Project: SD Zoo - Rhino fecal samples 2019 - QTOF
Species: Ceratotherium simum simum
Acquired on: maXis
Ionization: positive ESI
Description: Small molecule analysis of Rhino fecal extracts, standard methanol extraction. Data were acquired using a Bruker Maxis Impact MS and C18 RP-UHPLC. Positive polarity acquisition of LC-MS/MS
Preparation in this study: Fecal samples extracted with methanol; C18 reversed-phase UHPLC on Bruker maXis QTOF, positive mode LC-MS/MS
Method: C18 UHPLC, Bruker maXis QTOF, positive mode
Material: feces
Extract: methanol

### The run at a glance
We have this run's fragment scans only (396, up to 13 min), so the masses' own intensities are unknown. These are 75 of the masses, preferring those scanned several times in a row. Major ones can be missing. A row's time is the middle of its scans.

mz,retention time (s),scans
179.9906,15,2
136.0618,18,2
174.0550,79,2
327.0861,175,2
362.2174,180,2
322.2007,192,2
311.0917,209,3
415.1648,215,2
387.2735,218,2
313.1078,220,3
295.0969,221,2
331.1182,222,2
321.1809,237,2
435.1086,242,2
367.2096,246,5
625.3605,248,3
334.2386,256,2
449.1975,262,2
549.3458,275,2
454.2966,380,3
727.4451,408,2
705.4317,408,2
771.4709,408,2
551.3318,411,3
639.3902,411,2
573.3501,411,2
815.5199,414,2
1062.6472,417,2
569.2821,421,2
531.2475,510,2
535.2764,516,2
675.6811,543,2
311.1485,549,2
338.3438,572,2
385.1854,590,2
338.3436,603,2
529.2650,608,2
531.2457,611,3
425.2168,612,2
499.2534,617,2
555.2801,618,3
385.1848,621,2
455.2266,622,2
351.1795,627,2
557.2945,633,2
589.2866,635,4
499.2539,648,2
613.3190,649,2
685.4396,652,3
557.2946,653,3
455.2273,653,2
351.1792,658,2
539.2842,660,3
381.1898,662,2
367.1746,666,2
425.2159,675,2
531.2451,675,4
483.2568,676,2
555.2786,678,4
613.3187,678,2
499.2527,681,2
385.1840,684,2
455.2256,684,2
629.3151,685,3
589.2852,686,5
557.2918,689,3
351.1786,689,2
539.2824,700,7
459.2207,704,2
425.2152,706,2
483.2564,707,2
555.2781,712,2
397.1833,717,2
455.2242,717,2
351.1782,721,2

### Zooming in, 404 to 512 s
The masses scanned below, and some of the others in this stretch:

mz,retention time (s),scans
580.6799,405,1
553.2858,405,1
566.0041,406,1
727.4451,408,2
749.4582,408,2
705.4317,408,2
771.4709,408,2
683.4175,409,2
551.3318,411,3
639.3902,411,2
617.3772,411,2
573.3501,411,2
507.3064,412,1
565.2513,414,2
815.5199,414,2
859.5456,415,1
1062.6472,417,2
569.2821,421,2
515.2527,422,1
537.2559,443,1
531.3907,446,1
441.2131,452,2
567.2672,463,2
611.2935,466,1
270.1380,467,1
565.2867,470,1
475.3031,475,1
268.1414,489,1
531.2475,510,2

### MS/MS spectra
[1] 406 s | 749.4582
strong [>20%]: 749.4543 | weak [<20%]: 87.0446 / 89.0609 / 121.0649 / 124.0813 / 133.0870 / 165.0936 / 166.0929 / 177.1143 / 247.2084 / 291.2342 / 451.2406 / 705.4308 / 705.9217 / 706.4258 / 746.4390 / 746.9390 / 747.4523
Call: Tentative composition C34H69O17+. A better scan would help confirm this.

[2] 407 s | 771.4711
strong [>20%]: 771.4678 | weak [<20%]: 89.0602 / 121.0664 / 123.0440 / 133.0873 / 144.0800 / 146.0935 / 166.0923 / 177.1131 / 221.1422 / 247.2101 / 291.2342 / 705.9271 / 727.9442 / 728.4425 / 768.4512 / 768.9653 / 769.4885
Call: Fragments with one fitting formula: 89.0602 C4H9O2+.

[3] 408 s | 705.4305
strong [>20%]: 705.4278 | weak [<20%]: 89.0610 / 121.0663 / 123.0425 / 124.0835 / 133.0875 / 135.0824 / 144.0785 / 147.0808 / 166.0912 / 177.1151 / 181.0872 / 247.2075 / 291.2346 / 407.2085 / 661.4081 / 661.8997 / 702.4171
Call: Tentative composition C32H65O16+. A better scan would help confirm this.

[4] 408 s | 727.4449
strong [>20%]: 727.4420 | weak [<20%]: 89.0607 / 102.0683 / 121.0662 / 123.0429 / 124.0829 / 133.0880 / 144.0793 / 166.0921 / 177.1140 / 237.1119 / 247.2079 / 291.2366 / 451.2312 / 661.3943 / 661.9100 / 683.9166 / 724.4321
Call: Fragments with one fitting formula: 89.0607 C4H9O2+.

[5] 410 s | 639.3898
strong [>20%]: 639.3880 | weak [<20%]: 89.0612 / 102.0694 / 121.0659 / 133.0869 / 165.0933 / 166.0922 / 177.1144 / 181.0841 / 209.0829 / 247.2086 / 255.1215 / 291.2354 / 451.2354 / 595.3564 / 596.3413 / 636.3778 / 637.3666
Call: Unknown.

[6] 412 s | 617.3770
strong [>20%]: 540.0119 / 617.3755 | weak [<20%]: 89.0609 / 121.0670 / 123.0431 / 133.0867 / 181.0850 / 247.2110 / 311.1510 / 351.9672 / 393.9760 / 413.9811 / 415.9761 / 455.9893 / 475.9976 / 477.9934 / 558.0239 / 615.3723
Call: Fragments with one fitting formula: 133.0867 C6H13O3+, 89.0609 C4H9O2+.

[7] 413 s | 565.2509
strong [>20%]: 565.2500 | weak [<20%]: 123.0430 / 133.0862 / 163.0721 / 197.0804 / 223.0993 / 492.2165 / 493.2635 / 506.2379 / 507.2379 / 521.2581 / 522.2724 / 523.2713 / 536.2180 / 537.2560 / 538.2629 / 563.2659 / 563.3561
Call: Neutral losses: CO to 537.2560, CO2 to 521.2581.

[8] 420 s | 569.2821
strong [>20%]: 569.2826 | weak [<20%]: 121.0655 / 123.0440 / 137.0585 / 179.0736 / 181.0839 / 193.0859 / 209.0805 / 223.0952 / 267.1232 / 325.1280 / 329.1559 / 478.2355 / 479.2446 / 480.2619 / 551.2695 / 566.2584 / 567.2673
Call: Neutral losses: H2O to 551.2695. Tentative formulas, best first: C29H42N2NaO8+ 0.20; C26H41N4O10+ 0.08.

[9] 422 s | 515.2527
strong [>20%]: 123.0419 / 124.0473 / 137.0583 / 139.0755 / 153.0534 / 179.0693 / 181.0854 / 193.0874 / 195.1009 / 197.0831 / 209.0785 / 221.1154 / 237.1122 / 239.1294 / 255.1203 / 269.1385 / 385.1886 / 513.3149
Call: Unknown.

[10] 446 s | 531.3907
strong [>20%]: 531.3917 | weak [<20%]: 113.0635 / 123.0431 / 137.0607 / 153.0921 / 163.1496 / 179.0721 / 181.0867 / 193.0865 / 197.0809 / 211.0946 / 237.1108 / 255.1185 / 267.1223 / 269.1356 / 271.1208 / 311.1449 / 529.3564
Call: Fragments with one fitting formula: 163.1496 C12H19+.

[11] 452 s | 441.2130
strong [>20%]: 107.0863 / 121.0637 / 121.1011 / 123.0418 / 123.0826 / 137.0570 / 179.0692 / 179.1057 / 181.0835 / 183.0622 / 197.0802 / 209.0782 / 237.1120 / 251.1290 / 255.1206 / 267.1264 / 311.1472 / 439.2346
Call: Ion C20H34NaO9+, likely [M+Na]+ of C20H34O9; structure open. A better scan would help confirm this. Estimated probability 0.71.
Peak formulas, by exact mass:
  m/z 107.0863 C8H11+
  m/z 121.1011 C9H13+
  m/z 183.0622 C7H12NaO4+
  m/z 251.1290 C14H19O4+

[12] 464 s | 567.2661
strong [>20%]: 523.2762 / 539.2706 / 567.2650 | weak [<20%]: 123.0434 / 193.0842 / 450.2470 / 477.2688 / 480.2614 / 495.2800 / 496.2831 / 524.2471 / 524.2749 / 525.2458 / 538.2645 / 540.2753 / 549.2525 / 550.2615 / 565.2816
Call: Neutral losses: H2O to 549.2525, CO to 539.2706, CO2 to 523.2762.

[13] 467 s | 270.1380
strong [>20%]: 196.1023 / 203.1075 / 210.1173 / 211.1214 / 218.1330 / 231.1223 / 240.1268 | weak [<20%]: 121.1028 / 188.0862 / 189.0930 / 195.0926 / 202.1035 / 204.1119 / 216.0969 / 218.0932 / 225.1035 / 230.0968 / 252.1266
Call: Neutral losses: H2O to 252.1266, CH2O to 240.1268, C2H4O2 to 210.1173.

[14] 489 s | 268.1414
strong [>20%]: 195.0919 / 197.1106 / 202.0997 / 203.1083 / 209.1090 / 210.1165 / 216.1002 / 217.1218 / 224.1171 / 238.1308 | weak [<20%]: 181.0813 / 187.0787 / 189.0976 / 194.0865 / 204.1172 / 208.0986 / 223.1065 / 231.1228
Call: Neutral losses: CH2O to 238.1308.

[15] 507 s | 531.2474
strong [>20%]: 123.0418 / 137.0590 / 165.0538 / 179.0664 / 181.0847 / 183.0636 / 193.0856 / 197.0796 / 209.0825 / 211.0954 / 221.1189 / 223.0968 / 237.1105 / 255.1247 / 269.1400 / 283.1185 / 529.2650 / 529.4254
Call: Tentative composition C25H39O12+. A better scan would help confirm this. Estimated probability 0.74.
Peak formulas, by exact mass:
  m/z 165.0538 C9H9O3+
  m/z 193.0856 C11H13O3+
  m/z 211.0954 C11H15O4+
  m/z 221.1189 C13H17O3+
  m/z 223.0968 C12H15O4+
  m/z 269.1400 C14H21O5+
  m/z 283.1185 C14H19O6+

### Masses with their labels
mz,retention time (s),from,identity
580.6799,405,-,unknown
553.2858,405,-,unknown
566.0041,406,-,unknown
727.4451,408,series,"probably a PEG-type polymer or detergent, one of a series with steps of C2H4O"
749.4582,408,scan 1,"tentatively C34H69O17+, in a PEG-type series, so probably a contaminant"
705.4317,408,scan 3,"tentatively C32H65O16+, in a PEG-type series, so probably a contaminant"
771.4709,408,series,"probably a PEG-type polymer or detergent, one of a series with steps of C2H4O"
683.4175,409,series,"probably a PEG-type polymer or detergent, one of a series with steps of C2H4O"
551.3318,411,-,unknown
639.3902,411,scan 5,unknown
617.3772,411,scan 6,unknown
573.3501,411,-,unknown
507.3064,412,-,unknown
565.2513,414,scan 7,unknown
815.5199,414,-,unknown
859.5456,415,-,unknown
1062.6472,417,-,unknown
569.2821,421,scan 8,unknown
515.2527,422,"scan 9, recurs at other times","unknown (perhaps background, or a peak's tail)"
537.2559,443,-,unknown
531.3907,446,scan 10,unknown
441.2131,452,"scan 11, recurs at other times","probably C20H34O9 [M+Na]+ (perhaps background, or a peak's tail)"
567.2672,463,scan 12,unknown
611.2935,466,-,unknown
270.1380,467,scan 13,unknown
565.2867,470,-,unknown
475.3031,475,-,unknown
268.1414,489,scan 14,unknown
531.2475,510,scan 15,tentatively C25H39O12+